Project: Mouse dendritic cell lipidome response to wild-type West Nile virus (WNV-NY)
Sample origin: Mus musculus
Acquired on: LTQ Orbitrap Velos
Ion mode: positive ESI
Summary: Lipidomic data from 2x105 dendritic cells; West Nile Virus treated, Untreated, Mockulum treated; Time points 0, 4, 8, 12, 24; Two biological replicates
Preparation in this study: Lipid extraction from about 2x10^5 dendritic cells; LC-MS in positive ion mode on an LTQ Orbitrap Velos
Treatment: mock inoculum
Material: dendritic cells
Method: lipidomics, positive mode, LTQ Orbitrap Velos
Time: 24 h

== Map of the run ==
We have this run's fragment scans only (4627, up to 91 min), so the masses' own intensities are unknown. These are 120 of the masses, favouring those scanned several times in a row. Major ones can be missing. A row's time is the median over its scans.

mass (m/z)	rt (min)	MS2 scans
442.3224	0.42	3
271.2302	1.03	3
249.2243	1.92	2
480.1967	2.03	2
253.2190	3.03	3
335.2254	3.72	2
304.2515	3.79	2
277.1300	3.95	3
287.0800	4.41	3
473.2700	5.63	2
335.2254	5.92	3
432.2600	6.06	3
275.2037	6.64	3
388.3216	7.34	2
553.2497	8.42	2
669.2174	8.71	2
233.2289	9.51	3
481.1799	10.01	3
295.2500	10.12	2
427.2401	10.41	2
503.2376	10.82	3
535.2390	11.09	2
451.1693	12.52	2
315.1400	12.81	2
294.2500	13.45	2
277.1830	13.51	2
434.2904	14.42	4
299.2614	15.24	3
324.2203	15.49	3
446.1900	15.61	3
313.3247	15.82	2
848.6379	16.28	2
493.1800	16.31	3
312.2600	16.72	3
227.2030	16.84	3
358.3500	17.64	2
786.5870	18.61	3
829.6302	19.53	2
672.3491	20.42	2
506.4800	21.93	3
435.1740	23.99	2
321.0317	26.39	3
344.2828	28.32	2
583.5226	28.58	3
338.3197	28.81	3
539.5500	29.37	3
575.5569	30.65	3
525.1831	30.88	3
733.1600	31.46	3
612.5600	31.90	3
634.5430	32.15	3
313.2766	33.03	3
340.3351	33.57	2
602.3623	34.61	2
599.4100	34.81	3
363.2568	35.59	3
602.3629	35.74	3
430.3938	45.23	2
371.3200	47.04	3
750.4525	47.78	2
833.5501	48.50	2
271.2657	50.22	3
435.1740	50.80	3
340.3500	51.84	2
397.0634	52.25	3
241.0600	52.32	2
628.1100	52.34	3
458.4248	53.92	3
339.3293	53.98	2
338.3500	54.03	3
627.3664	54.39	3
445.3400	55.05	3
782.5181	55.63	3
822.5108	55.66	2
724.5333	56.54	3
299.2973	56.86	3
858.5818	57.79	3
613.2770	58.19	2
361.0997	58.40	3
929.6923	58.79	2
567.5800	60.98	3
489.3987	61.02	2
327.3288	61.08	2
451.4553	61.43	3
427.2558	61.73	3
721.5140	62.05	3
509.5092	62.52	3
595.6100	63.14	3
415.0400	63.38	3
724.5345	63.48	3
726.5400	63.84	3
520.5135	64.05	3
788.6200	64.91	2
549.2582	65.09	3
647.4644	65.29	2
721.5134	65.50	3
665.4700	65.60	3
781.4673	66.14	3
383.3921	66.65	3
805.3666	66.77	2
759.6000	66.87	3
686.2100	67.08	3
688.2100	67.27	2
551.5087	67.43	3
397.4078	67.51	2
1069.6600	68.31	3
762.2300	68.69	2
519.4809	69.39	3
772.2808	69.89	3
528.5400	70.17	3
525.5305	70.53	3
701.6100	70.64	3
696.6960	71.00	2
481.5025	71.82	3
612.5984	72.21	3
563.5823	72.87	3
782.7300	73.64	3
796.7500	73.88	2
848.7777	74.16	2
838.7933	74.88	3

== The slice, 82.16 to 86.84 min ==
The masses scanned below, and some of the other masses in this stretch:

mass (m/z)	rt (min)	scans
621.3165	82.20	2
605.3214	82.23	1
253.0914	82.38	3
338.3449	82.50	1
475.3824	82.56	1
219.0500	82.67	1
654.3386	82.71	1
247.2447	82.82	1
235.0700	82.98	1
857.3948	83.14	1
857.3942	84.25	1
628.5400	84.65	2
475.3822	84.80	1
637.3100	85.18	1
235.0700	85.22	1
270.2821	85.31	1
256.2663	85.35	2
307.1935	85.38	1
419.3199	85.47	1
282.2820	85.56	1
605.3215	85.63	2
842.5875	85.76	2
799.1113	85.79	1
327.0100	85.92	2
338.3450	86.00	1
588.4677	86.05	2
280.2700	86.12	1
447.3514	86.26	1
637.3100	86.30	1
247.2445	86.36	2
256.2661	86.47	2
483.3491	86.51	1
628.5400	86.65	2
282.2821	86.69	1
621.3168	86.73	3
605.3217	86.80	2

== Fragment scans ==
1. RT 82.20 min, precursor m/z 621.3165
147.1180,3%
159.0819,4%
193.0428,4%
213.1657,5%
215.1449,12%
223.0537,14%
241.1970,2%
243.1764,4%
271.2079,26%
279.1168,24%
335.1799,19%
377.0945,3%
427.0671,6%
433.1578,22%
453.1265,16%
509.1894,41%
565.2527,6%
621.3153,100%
C33H51O7P2+; most likely C33H50O7P2 as [M+H]+. No structure assigned.
Peak formulas, by exact mass: 147.1180: C11H15+; 159.0819: C11H11O+; 213.1657: C16H21+; 215.1449: C15H19O+; 223.0537: C11H12O3P+; 241.1970: C18H25+; 243.1764: C17H23O+; 271.2079: C19H27O+; 279.1168: C15H20O3P+; 335.1799: C19H28O3P+; 377.0945: C15H23O7P2+; 433.1578: C19H31O7P2+ loss of C14H20; 453.1265: C21H27O7P2+ loss of C12H24; 509.1894: C25H35O7P2+ loss of C8H16; 565.2527: C29H43O7P2+ loss of C4H8; 621.3153: C33H51O7P2+ precursor

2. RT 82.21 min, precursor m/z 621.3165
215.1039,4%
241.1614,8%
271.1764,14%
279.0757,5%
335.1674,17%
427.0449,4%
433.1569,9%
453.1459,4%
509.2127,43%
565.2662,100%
The ion is C33H51O7P2+. A better scan would help confirm this.

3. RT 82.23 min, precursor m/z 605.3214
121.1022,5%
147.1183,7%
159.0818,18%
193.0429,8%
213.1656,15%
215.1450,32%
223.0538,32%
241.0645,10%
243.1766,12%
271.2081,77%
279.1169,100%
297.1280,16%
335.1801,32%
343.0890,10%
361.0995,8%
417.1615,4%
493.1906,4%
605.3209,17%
Level 2: Bis (2,4-di-tert-butylphenyl) pentaerythritol diphosphite | C33H50O6P2 | [M+H]+ | CC(C)(C)c1ccc(OP2OCC3(CO2)COP(Oc2ccc(C(C)(C)C)cc2C(C)(C)C)OC3)c(C(C)(C)C)c1.
Peak formulas, by exact mass: 159.0818: C11H11O+; 213.1656: C16H21+; 215.1450: C15H19O+; 223.0538: C11H12O3P+; 243.1766: C17H23O+; 271.2081: C19H27O+; 279.1169: C15H20O3P+; 335.1801: C19H28O3P+; 605.3209: C33H51O6P2+ precursor

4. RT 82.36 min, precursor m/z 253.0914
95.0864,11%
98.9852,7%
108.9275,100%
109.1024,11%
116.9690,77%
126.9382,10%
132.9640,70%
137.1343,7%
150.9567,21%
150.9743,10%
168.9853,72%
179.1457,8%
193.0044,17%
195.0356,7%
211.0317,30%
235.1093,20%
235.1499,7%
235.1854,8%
Low-mass fragments fit 109.1024 C8H13+, 95.0864 C7H11+.

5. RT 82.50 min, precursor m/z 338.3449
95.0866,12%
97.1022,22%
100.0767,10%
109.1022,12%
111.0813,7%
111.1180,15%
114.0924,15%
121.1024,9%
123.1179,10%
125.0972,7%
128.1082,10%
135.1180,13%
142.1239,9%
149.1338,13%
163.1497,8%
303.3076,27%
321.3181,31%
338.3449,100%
C22H44NO+; most likely C22H43NO as [M+H]+. No structure assigned.
Peak formulas, by exact mass: 95.0866: C7H11+; 97.1022: C7H13+; 100.0767: C5H10NO+; 109.1022: C8H13+; 111.0813: C7H11O+; 111.1180: C8H15+; 114.0924: C6H12NO+; 121.1024: C9H13+; 123.1179: C9H15+; 125.0972: C8H13O+; 128.1082: C7H14NO+; 135.1180: C10H15+; 142.1239: C8H16NO+ loss of C14H28; 149.1338: C11H17+; 163.1497: C12H19+; 303.3076: C22H39+ loss of H2O + NH3; 321.3181: C22H41O+ loss of NH3; 338.3449: C22H44NO+ precursor

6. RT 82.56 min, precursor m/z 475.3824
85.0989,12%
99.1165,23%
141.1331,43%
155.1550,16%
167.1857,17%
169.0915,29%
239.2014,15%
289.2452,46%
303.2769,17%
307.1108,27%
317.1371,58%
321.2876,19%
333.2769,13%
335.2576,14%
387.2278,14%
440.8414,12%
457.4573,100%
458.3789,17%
Best ion formula, uncertain: C30H51O4+. Much of the strong signal is not assigned to this ion.

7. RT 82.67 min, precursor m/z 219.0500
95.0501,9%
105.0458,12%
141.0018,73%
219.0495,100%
C12H11O2S+; most likely C12H10O2S as [M+H]+. No structure assigned.
Peak formulas, by exact mass: 95.0501: C6H7O+ loss of C6H4OS; 141.0018: C6H5O2S+ loss of C6H6; 219.0495: C12H11O2S+ precursor
Structure candidates for C12H10O2S [M+H]+, most likely first: 44% Diphenylsulfone, O=S(=O)(c1ccccc1)c1ccccc1; 56% none of these

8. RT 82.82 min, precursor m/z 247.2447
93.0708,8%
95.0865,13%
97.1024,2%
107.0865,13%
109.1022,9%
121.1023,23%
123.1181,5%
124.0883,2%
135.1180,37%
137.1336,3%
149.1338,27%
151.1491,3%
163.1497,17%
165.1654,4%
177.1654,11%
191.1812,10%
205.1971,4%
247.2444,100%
The ion is C18H31+.
Peak formulas, by exact mass: 93.0708: C7H9+ loss of C11H22; 95.0865: C7H11+ loss of C11H20; 97.1024: C7H13+ loss of C11H18; 107.0865: C8H11+ loss of C10H20; 109.1022: C8H13+ loss of C10H18; 121.1023: C9H13+ loss of C9H18; 123.1181: C9H15+ loss of C9H16; 135.1180: C10H15+ loss of C8H16; 137.1336: C10H17+ loss of C8H14; 149.1338: C11H17+ loss of C7H14; 151.1491: C11H19+ loss of C7H12; 163.1497: C12H19+ loss of C6H12; 165.1654: C12H21+ loss of C6H10; 177.1654: C13H21+ loss of C5H10; 191.1812: C14H23+ loss of C4H8; 205.1971: C15H25+ loss of C3H6; 247.2444: C18H31+ precursor

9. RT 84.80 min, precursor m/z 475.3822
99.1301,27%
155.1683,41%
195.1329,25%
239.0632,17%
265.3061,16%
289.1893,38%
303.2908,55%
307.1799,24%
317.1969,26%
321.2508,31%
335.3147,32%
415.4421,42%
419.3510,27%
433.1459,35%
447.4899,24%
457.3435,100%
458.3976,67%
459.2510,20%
Best ion formula, uncertain: C30H51O4+. A better scan would help confirm this. Much of the strong signal is not assigned to this ion.

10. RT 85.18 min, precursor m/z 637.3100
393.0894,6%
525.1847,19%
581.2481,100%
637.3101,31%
Losses from the precursor: C4H8 to 581.2481. Formula candidates: C33H49O10S+, score 0.19.

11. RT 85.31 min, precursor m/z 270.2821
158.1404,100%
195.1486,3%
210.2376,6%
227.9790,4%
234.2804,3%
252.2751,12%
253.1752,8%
Best ion formula, uncertain: C17H36NO+. A better scan would help confirm this. Much of the strong signal is not assigned to this ion.

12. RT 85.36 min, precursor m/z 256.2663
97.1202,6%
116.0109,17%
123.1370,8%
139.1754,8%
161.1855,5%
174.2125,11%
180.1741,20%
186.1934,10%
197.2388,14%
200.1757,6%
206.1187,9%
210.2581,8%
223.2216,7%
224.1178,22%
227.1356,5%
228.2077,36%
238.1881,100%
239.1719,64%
Best ion formula, uncertain: C16H34NO+. Possibly formed in the source. Much of the strong signal is not assigned to this ion.

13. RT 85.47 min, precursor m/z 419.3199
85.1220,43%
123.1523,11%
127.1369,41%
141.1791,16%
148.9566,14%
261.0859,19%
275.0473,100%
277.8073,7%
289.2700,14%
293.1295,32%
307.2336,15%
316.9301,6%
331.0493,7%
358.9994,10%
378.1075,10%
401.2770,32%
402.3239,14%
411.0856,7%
Best ion formula, uncertain: C26H43O4+. A better scan would help confirm this. Much of the strong signal is not assigned to this ion.

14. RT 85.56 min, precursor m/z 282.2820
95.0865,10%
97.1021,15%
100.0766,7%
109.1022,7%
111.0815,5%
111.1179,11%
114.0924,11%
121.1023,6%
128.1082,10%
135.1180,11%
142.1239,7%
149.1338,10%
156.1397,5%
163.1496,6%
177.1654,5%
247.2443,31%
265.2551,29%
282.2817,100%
A weak lead: FA 18:1 amide, C18H35NO, [M+H]+.
Peak formulas, by exact mass: 95.0865: C7H11+ loss of C11H25NO; 97.1021: C7H13+ loss of C11H23NO; 100.0766: C5H10NO+ loss of C13H26; 109.1022: C8H13+ loss of C10H23NO; 111.0815: C7H11O+ loss of C11H25N; 111.1179: C8H15+ loss of C10H21NO; 114.0924: C6H12NO+ loss of C12H24; 121.1023: C9H13+; 128.1082: C7H14NO+ loss of C11H22; 135.1180: C10H15+; 142.1239: C8H16NO+ loss of C10H20; 149.1338: C11H17+; 156.1397: C9H18NO+ loss of C9H18; 247.2443: C18H31+ loss of H2O + NH3; 265.2551: C18H33O+ loss of NH3; 282.2817: C18H36NO+ precursor

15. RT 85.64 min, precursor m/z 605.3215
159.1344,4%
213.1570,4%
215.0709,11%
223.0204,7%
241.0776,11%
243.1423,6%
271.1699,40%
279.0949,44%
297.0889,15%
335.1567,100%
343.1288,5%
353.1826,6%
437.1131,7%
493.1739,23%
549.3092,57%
Likely Bis (2,4-di-tert-butylphenyl) pentaerythritol diphosphite, CC(C)(C)c1ccc(OP2OCC3(CO2)COP(Oc2ccc(C(C)(C)C)cc2C(C)(C)C)OC3)c(C(C)(C)C)c1 (C33H50O6P2, [M+H]+). Class: Benzene and substituted derivatives. A better scan would help confirm this.
Peak formulas, by exact mass: 241.0776: C8H19O4P2+; 335.1567: C15H29O4P2+
Structure candidates for C33H50O6P2 [M+H]+, most likely first: 73% Bis (2,4-di-tert-butylphenyl) pentaerythritol diphosphite, CC(C)(C)c1ccc(OP2OCC3(CO2)COP(Oc2ccc(C(C)(C)C)cc2C(C)(C)C)OC3)c(C(C)(C)C)c1; 27% none of these

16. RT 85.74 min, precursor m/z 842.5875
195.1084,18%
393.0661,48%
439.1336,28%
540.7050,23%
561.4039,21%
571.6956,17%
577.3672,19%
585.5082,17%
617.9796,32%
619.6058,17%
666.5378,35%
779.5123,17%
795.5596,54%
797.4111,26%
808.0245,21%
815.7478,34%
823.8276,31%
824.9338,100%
Best ion formula, uncertain: C50H76N5O6+. Another ion of the same compound would help confirm this.

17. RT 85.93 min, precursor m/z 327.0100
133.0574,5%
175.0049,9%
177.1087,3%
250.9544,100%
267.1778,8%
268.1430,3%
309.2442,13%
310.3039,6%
Best ion formula, uncertain: C9H19Cl3O4P+. A better scan would help confirm this.

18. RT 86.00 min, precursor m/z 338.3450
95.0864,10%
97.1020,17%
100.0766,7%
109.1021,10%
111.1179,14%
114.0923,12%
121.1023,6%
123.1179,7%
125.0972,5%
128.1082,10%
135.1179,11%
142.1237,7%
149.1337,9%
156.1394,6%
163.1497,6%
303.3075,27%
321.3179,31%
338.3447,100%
C22H44NO+; most likely C22H43NO as [M+H]+. No structure assigned.
Peak formulas, by exact mass: 95.0864: C7H11+; 97.1020: C7H13+; 100.0766: C5H10NO+; 109.1021: C8H13+; 111.1179: C8H15+; 114.0923: C6H12NO+; 121.1023: C9H13+; 123.1179: C9H15+; 125.0972: C8H13O+; 128.1082: C7H14NO+; 135.1179: C10H15+; 142.1237: C8H16NO+ loss of C14H28; 149.1337: C11H17+; 156.1394: C9H18NO+ loss of C13H26; 163.1497: C12H19+; 303.3075: C22H39+ loss of H2O + NH3; 321.3179: C22H41O+ loss of NH3; 338.3447: C22H44NO+ precursor

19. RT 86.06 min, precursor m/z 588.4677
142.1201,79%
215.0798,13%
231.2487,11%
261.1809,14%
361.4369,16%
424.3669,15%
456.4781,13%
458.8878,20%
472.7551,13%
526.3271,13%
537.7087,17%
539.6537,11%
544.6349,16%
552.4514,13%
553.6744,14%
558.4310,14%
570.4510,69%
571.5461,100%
Best ion formula, uncertain: C36H62NO5+.

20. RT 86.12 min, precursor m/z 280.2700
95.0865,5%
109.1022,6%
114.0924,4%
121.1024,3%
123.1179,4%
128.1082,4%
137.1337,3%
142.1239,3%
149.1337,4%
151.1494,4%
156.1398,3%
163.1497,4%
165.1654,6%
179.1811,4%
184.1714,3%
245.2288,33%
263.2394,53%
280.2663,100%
Not annotated.

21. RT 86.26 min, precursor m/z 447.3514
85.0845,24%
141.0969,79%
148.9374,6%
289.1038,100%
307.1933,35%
C28H47O4+; most likely C28H46O4 as [M+H]+. No structure assigned. Much of the strong signal is not assigned to this ion.

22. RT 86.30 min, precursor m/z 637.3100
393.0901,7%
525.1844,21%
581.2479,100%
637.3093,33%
Losses from the precursor: C4H8 to 581.2479. Formula candidates: C27H50NaO15+, score 0.66. Top candidate: [M+Na]+ of C27H50O15. Assuming C27H50NaO15+: assigned ions: 581.2479 C23H42NaO15+, 525.1844 C19H34NaO15+, 393.0901 C11H21O15+.

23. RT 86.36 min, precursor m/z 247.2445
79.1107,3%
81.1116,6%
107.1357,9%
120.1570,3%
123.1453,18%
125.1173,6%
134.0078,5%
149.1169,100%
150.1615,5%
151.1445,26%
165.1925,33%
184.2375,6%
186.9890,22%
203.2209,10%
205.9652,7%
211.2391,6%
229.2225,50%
The ion is C18H31+. A better scan would help confirm this. Much of the strong signal is not assigned to this ion.

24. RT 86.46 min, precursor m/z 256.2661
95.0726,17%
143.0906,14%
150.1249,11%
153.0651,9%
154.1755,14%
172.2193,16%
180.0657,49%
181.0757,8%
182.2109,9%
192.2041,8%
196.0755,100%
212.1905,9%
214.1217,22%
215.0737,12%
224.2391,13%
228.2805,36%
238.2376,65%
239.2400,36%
Best ion formula, uncertain: C16H34NO+. Much of the strong signal is not assigned to this ion.

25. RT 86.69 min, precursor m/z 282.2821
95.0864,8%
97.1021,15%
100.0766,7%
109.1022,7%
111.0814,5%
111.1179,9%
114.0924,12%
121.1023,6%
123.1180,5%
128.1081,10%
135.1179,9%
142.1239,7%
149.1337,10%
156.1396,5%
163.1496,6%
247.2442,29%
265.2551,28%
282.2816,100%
A weak lead: FA 18:1 amide, C18H35NO, [M+H]+.
Peak formulas, by exact mass: 95.0864: C7H11+ loss of C11H25NO; 97.1021: C7H13+ loss of C11H23NO; 100.0766: C5H10NO+ loss of C13H26; 109.1022: C8H13+ loss of C10H23NO; 111.0814: C7H11O+ loss of C11H25N; 111.1179: C8H15+ loss of C10H21NO; 114.0924: C6H12NO+ loss of C12H24; 121.1023: C9H13+; 123.1180: C9H15+ loss of C9H21NO; 128.1081: C7H14NO+ loss of C11H22; 135.1179: C10H15+; 142.1239: C8H16NO+ loss of C10H20; 149.1337: C11H17+; 156.1396: C9H18NO+ loss of C9H18; 247.2442: C18H31+ loss of H2O + NH3; 265.2551: C18H33O+ loss of NH3; 282.2816: C18H36NO+ precursor

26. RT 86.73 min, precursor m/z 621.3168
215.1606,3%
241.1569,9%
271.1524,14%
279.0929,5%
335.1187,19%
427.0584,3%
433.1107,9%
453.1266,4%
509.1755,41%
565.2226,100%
The ion is C33H51O7P2+. A better scan would help confirm this. Much of the strong signal is not assigned to this ion.

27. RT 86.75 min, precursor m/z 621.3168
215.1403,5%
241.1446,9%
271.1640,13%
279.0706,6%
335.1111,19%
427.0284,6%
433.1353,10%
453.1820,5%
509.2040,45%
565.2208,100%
The ion is C33H51O7P2+. A better scan would help confirm this. Much of the strong signal is not assigned to this ion.

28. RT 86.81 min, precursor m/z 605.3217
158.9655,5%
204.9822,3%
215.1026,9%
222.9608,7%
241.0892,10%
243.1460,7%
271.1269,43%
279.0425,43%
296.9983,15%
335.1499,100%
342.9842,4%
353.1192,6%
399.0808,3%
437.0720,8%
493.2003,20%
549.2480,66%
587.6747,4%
The ion is C33H51O6P2+. A better scan would help confirm this.

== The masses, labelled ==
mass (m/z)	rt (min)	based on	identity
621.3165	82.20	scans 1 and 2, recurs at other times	probably C33H50O7P2 [M+H]+ (perhaps background, or a peak's tail)
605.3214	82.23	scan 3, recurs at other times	putatively Bis (2,4-di-tert-butylphenyl) pentaerythritol diphosphite, C33H50O6P2 [M+H]+, usually a lab contaminant (perhaps background, or a peak's tail)
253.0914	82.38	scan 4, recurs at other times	no label (perhaps background, or a peak's tail)
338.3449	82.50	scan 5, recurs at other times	probably C22H43NO [M+H]+ (perhaps background, or a peak's tail)
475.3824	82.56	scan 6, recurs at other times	tentatively C30H51O4+ (the spectrum may be mixed) (perhaps background, or a peak's tail)
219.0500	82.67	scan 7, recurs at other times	probably C12H10O2S [M+H]+ (perhaps background, or a peak's tail)
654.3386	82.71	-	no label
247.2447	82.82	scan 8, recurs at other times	C18H31+ (perhaps background, or a peak's tail)
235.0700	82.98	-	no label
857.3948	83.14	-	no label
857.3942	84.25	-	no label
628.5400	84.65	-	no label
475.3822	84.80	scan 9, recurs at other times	tentatively C30H51O4+ (the spectrum may be mixed) (perhaps background, or a peak's tail)
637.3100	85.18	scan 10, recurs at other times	no label (perhaps background, or a peak's tail)
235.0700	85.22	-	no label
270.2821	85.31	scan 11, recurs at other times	tentatively C17H36NO+ (the spectrum may be mixed) (perhaps background, or a peak's tail)
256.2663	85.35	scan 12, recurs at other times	tentatively C16H34NO+ (the spectrum may be mixed) (perhaps background, or a peak's tail)
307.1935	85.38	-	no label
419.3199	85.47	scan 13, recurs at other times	tentatively C26H43O4+ (the spectrum may be mixed) (perhaps background, or a peak's tail)
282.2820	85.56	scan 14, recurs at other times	tentatively FA 18:1 amide, C18H35NO [M+H]+, usually a lab contaminant (perhaps background, or a peak's tail)
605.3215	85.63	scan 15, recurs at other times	likely Bis (2,4-di-tert-butylphenyl) pentaerythritol diphosphite, C33H50O6P2 [M+H]+, usually a lab contaminant (perhaps background, or a peak's tail)
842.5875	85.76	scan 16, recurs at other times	tentatively C50H76N5O6+ (perhaps background, or a peak's tail)
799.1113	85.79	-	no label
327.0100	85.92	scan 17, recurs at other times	tentatively C9H19Cl3O4P+ (perhaps background, or a peak's tail)
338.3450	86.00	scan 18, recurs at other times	probably C22H43NO [M+H]+ (perhaps background, or a peak's tail)
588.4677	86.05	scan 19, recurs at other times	tentatively C36H62NO5+ (perhaps background, or a peak's tail)
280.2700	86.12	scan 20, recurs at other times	no label (perhaps background, or a peak's tail)
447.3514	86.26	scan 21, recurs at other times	probably C28H46O4 [M+H]+ (the spectrum may be mixed) (perhaps background, or a peak's tail)
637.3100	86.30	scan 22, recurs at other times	no label (perhaps background, or a peak's tail)
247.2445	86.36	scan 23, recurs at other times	probably C18H31+ (the spectrum may be mixed) (perhaps background, or a peak's tail)
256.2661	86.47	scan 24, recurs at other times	tentatively C16H34NO+ (the spectrum may be mixed) (perhaps background, or a peak's tail)
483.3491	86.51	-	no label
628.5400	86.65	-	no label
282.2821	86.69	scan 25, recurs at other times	tentatively FA 18:1 amide, C18H35NO [M+H]+, usually a lab contaminant (perhaps background, or a peak's tail)
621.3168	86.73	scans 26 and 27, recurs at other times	probably C33H51O7P2+ (the spectrum may be mixed) (perhaps background, or a peak's tail)
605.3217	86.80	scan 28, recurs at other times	probably C33H51O6P2+ (perhaps background, or a peak's tail)